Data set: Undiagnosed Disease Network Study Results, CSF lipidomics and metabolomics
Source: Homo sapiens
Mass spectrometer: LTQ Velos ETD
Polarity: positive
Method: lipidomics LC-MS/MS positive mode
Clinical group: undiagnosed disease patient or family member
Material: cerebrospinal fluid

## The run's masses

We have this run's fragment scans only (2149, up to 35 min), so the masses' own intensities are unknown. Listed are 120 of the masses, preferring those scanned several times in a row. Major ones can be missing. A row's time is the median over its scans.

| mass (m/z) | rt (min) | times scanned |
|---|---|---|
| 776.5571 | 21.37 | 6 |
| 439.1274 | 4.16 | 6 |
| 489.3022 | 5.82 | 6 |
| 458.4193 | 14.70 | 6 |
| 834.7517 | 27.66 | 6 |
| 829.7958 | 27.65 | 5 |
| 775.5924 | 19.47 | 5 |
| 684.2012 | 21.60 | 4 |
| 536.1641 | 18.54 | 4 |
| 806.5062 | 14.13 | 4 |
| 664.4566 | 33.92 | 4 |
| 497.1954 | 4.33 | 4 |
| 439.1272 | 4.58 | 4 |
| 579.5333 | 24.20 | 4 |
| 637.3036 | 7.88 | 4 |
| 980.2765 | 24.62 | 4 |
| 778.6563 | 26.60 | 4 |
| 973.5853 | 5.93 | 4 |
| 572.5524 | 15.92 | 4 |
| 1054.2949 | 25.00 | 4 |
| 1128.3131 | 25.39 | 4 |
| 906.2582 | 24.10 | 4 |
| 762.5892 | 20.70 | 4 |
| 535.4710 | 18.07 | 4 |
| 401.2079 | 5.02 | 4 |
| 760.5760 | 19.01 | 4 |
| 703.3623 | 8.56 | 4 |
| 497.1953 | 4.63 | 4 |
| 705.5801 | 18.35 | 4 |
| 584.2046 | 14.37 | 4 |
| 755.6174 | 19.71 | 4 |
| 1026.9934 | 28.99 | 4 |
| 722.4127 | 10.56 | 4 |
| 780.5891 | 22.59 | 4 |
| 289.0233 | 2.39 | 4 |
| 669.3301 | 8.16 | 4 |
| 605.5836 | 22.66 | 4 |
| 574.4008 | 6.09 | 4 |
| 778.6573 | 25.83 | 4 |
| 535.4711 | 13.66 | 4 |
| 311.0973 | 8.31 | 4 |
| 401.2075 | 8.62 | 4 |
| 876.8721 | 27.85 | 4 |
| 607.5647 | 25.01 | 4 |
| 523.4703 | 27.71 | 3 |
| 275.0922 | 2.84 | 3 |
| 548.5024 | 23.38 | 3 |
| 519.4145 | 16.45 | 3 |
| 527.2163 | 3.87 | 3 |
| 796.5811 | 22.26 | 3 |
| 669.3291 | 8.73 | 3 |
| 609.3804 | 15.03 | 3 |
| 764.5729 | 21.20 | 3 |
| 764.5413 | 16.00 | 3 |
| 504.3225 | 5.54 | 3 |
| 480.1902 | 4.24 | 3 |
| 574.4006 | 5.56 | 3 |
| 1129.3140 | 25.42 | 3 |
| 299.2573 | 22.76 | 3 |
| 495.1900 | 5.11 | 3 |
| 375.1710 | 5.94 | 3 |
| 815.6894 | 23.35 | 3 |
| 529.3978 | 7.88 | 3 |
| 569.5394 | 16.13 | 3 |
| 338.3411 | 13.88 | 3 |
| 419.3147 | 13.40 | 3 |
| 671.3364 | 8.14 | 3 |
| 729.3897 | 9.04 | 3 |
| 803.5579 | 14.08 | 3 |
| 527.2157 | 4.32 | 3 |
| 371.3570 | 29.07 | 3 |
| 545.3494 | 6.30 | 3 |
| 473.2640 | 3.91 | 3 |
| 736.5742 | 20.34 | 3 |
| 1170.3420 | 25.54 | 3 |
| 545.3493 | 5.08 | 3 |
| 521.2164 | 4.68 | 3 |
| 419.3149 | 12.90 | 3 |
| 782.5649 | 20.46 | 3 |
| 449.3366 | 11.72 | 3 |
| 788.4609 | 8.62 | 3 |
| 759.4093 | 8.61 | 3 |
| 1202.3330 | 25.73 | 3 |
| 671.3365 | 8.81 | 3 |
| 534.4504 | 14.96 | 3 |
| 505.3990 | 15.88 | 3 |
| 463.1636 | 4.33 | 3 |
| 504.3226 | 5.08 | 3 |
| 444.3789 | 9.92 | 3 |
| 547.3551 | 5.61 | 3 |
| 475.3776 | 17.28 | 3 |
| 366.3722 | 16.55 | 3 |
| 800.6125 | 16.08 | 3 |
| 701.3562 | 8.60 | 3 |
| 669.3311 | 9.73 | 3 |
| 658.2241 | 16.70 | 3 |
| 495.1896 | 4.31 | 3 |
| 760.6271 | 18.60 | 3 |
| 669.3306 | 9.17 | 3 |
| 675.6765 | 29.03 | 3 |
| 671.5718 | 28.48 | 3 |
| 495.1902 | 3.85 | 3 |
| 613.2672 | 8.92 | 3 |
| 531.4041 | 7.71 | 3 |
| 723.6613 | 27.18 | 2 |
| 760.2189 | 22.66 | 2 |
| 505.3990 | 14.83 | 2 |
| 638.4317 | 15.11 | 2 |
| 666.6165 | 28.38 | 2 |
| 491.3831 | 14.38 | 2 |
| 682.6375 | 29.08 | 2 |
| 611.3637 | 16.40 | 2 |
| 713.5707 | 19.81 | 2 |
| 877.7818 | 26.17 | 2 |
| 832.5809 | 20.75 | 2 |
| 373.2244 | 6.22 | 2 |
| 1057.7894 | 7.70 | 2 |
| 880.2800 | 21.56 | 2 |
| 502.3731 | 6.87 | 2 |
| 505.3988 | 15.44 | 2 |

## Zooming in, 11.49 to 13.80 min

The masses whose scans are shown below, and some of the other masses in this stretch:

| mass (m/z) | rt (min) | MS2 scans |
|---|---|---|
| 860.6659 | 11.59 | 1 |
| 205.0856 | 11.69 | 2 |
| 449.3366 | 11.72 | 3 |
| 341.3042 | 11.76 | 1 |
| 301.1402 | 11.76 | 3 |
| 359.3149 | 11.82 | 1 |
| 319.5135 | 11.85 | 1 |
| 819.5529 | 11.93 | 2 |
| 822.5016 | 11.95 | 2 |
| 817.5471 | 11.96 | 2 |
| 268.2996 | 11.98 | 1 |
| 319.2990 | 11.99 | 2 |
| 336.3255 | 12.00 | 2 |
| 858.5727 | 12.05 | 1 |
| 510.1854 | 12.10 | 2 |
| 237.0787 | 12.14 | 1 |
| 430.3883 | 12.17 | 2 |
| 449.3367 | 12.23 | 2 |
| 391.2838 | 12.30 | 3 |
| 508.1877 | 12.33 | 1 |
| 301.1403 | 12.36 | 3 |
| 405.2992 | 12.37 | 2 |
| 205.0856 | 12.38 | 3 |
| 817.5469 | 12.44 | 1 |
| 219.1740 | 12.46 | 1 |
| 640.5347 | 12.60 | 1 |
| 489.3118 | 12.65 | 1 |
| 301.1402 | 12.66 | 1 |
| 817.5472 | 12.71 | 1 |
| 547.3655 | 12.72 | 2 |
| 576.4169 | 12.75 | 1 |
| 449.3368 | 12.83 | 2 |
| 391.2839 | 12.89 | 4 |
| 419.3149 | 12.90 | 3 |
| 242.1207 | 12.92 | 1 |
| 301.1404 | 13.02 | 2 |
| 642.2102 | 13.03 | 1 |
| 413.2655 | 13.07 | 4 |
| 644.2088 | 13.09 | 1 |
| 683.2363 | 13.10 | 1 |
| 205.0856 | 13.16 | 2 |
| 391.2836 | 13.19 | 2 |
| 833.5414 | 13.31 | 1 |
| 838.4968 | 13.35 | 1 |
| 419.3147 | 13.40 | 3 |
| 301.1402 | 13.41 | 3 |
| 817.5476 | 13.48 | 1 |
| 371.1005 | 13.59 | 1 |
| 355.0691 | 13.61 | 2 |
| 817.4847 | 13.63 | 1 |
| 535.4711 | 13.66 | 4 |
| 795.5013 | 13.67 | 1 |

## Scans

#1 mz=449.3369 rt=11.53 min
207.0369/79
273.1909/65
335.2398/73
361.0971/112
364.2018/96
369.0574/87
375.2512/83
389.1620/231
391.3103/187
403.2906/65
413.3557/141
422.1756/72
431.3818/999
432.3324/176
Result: Ion formula probably C26H45N2O4+. A better scan would help confirm this. Much of the strong signal is not assigned to this ion.

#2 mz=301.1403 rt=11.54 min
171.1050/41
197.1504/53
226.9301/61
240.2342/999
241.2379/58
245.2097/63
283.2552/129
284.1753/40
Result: Ion formula C16H22NaO4+; adduct and structure open. This ion alone may not settle the call.

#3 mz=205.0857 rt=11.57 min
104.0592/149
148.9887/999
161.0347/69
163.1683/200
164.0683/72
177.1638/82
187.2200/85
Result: Ion formula probably C12H13O3+. A better scan would help confirm this. Much of the strong signal is not assigned to this ion.

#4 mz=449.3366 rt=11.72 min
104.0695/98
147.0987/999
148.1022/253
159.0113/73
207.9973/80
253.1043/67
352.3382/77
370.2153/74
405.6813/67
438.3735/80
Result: Ion formula probably C26H45N2O4+. A better scan would help confirm this. Much of the strong signal is not assigned to this ion.

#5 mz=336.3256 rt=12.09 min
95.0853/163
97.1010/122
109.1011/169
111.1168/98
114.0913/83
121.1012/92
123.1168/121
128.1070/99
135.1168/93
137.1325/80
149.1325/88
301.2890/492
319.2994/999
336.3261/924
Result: Ion formula C22H42NO+; adduct and structure open.
Peak assignments:
  95.0853 = C7H11+
  97.1010 = C7H13+
  109.1011 = C8H13+
  111.1168 = C8H15+
  114.0913 = C6H12NO+
  121.1012 = C9H13+
  123.1168 = C9H15+
  128.1070 = C7H14NO+
  135.1168 = C10H15+
  137.1325 = C10H17+
  149.1325 = C11H17+
  301.2890 = C22H37+ (H2O + NH3 lost)
  319.2994 = C22H39O+ (NH3 lost)
  336.3261 = C22H42NO+ precursor

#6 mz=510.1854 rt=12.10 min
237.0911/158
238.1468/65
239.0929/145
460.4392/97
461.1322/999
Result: Candidate ion formulas, none certain: C22H34NNaO9P+ 0.15.

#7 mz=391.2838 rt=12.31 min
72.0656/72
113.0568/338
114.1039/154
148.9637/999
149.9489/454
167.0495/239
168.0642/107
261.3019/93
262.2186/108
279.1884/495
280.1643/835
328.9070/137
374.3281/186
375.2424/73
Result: Ion formula probably C24H39O4+. A better scan would help confirm this. Much of the strong signal is not assigned to this ion.

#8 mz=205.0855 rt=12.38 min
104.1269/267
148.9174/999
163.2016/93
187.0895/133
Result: Ion formula probably C12H13O3+. A better scan would help confirm this. Much of the strong signal is not assigned to this ion.

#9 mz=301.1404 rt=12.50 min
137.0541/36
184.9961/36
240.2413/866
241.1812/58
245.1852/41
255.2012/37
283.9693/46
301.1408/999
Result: Ion formula C16H22NaO4+; adduct and structure open. A better scan would help confirm this.

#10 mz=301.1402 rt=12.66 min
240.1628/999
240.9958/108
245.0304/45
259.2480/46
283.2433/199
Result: Ion formula C16H22NaO4+; adduct and structure open. This ion alone may not settle the call.

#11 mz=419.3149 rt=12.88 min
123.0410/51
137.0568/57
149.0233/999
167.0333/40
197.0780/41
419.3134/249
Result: Tentatively Diisononyl phthalate, CC(C)CCCCCCOC(=O)c1ccccc1C(=O)OCCCCCCC(C)C or a related isomer (C26H42O4, [M+H]+).
Peak assignments:
  149.0233 = C8H5O3+
  167.0333 = C8H7O4+
  419.3134 = C26H43O4+ precursor

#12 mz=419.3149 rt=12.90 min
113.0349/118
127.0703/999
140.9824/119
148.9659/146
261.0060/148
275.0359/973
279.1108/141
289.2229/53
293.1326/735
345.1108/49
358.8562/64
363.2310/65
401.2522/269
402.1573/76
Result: Ion formula C26H43O4+; adduct and structure open. A better scan would help confirm this. Much of the strong signal is not assigned to this ion.

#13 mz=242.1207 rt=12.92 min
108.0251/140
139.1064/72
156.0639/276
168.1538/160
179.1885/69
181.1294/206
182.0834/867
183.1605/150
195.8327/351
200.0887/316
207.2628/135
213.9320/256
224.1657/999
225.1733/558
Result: Unassigned.

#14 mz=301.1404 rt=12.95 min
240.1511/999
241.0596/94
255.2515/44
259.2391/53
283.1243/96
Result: Ion formula C16H22NaO4+; adduct and structure open. This ion alone may not settle the call.

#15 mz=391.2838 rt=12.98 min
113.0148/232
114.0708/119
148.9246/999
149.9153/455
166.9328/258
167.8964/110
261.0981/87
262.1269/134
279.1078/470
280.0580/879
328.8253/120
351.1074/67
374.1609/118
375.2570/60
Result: Ion formula probably C24H39O4+. A better scan would help confirm this. Much of the strong signal is not assigned to this ion.

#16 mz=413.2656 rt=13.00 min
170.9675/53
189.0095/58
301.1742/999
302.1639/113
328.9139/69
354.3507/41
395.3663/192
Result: Ion formula probably C24H38NaO4+.

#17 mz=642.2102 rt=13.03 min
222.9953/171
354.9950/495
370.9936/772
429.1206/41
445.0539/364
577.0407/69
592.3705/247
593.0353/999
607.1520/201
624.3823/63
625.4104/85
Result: Likely siloxane background ion. A better scan would help confirm this.

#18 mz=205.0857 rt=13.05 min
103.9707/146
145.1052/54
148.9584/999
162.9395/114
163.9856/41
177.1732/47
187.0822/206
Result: Ion formula probably C12H13O3+. A better scan would help confirm this. Much of the strong signal is not assigned to this ion.

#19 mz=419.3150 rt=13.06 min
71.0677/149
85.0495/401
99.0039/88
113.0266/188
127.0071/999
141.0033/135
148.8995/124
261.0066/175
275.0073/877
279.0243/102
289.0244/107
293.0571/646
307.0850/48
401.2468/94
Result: Ion formula C26H43O4+; adduct and structure open. A better scan would help confirm this. Much of the strong signal is not assigned to this ion.

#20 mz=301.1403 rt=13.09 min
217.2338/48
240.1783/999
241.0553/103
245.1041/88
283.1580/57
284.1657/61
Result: Ion formula C16H22NaO4+; adduct and structure open. This ion alone may not settle the call.

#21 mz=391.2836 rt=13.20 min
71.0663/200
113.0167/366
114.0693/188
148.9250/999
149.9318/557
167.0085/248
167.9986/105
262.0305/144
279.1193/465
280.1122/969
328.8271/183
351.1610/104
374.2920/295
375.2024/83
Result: Ion formula probably C24H39O4+. A better scan would help confirm this. Much of the strong signal is not assigned to this ion.

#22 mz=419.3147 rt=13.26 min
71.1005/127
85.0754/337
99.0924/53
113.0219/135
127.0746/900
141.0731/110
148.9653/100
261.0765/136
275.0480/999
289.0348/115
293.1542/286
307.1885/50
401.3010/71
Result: Ion formula probably C26H43O4+. Much of the strong signal is not assigned to this ion.

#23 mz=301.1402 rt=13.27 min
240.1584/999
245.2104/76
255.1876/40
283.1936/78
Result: Ion formula C16H22NaO4+; adduct and structure open. This ion alone may not settle the call.

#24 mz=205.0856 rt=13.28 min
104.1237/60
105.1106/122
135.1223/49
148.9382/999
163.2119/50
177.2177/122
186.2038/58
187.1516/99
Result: Ion formula probably C12H13O3+. A better scan would help confirm this. Much of the strong signal is not assigned to this ion.

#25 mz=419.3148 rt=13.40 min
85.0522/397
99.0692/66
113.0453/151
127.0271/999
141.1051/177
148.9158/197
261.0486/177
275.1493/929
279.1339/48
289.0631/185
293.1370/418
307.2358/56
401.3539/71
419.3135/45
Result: Ion formula C26H43O4+; adduct and structure open. A better scan would help confirm this. Much of the strong signal is not assigned to this ion.

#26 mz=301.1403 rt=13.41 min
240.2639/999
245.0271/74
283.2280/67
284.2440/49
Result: Ion formula probably C16H22NaO4+. This ion alone may not settle the call.

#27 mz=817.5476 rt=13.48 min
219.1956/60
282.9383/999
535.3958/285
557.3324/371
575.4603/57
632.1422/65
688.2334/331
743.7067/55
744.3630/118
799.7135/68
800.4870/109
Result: Ion formula probably C48H73N4O7+. This ion alone may not settle the call. Much of the strong signal is not assigned to this ion.

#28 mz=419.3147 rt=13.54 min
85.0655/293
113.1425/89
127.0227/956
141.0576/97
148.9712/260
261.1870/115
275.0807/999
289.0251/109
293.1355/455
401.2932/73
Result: Ion formula C26H43O4+; adduct and structure open. A better scan would help confirm this. Much of the strong signal is not assigned to this ion.

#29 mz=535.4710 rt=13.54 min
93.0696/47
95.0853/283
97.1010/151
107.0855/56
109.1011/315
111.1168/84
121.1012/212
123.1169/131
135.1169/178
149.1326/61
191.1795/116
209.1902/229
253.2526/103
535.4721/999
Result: Ion formula C34H63O4+; adduct and structure open.
Peak assignments:
  93.0696 = C7H9+
  95.0853 = C7H11+
  97.1010 = C7H13+
  107.0855 = C8H11+
  109.1011 = C8H13+
  111.1168 = C8H15+
  121.1012 = C9H13+
  123.1169 = C9H15+
  135.1169 = C10H15+
  149.1326 = C11H17+
  191.1795 = C14H23+
  209.1902 = C14H25O+
  253.2526 = C17H33O+
  535.4721 = C34H63O4+ precursor

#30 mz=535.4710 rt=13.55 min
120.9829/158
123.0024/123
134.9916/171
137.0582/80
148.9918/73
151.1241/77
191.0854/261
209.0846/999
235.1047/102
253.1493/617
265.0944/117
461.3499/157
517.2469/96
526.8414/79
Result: Ion formula C34H63O4+; adduct and structure open. A better scan would help confirm this.

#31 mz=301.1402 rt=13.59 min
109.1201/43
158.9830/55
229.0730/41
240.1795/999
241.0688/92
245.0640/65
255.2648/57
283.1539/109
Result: Ion formula C16H22NaO4+; adduct and structure open. This ion alone may not settle the call.

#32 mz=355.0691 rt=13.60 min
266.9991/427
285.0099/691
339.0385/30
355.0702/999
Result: Likely siloxane background ion.

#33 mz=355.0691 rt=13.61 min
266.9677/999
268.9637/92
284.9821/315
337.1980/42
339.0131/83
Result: Likely inorganic or metal-containing ion.

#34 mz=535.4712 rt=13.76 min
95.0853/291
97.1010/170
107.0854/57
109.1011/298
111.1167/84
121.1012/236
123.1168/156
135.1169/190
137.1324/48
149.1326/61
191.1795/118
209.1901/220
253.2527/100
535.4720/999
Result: Ion formula C34H63O4+; adduct and structure open.
Peak assignments:
  95.0853 = C7H11+
  97.1010 = C7H13+
  107.0854 = C8H11+
  109.1011 = C8H13+
  111.1167 = C8H15+
  121.1012 = C9H13+
  123.1168 = C9H15+
  135.1169 = C10H15+
  137.1324 = C10H17+
  149.1326 = C11H17+
  191.1795 = C14H23+
  209.1901 = C14H25O+
  253.2527 = C17H33O+
  535.4720 = C34H63O4+ precursor

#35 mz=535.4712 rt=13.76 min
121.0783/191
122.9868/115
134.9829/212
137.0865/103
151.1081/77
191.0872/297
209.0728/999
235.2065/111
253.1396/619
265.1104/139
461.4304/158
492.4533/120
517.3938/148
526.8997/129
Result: Ion formula C34H63O4+; adduct and structure open. A better scan would help confirm this.

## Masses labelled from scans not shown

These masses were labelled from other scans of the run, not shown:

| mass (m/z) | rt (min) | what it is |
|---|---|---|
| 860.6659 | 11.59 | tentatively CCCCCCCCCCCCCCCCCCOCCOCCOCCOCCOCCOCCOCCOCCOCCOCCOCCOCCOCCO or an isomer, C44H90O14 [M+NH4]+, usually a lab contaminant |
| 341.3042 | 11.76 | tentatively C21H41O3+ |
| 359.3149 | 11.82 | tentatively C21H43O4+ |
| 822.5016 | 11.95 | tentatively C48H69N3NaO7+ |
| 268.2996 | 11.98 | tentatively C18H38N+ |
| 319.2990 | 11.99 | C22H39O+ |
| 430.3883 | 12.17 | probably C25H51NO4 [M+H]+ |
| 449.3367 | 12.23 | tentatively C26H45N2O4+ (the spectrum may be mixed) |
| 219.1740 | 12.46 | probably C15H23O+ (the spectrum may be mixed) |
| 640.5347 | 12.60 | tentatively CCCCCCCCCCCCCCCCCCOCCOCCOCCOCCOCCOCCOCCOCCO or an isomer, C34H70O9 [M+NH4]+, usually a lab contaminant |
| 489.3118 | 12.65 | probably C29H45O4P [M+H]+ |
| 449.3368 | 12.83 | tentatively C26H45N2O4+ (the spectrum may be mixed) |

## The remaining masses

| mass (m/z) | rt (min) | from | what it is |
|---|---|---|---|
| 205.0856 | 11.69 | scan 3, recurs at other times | tentatively C12H13O3+ (the spectrum may be mixed) (perhaps background, or a peak's tail) |
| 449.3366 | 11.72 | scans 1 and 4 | tentatively C26H45N2O4+ (the spectrum may be mixed) |
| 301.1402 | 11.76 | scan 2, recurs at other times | probably C16H22NaO4+ (perhaps background, or a peak's tail) |
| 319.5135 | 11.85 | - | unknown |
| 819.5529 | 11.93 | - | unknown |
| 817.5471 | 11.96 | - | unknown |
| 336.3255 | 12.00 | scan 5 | C22H42NO+ |
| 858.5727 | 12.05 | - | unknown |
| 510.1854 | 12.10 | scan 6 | unknown |
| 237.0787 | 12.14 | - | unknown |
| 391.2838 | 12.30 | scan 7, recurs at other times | tentatively C24H39O4+ (the spectrum may be mixed) (perhaps background, or a peak's tail) |
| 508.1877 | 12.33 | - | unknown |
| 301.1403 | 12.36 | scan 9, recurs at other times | probably C16H22NaO4+ (perhaps background, or a peak's tail) |
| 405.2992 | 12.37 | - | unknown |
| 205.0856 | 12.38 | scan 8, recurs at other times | tentatively C12H13O3+ (the spectrum may be mixed) (perhaps background, or a peak's tail) |
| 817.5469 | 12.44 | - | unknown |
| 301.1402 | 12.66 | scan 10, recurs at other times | probably C16H22NaO4+ (perhaps background, or a peak's tail) |
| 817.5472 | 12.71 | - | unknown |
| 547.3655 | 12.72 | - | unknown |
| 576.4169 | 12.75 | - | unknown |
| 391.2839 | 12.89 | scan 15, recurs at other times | tentatively C24H39O4+ (the spectrum may be mixed) (perhaps background, or a peak's tail) |
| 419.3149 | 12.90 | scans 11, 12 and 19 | tentatively Diisononyl phthalate or an isomer, C26H42O4 [M+H]+, usually a lab contaminant |
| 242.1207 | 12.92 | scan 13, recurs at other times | unknown (perhaps background, or a peak's tail) |
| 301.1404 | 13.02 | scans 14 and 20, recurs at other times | probably C16H22NaO4+ (perhaps background, or a peak's tail) |
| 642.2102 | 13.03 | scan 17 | probably a siloxane background ion |
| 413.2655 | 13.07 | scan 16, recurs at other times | tentatively C24H38NaO4+ (perhaps background, or a peak's tail) |
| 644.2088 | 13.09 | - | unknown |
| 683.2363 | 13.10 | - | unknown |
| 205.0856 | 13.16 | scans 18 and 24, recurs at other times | tentatively C12H13O3+ (the spectrum may be mixed) (perhaps background, or a peak's tail) |
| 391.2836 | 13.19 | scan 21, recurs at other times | tentatively C24H39O4+ (the spectrum may be mixed) (perhaps background, or a peak's tail) |
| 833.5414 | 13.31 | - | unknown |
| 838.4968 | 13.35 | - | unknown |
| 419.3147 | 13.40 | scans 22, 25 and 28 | tentatively C26H43O4+ (the spectrum may be mixed) |
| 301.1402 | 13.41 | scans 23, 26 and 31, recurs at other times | probably C16H22NaO4+ (perhaps background, or a peak's tail) |
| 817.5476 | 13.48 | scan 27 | tentatively C48H73N4O7+ (the spectrum may be mixed) |
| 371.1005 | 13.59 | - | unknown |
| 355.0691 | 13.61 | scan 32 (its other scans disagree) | probably a siloxane background ion |
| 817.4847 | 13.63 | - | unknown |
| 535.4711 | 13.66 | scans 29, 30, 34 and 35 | C34H63O4+ |
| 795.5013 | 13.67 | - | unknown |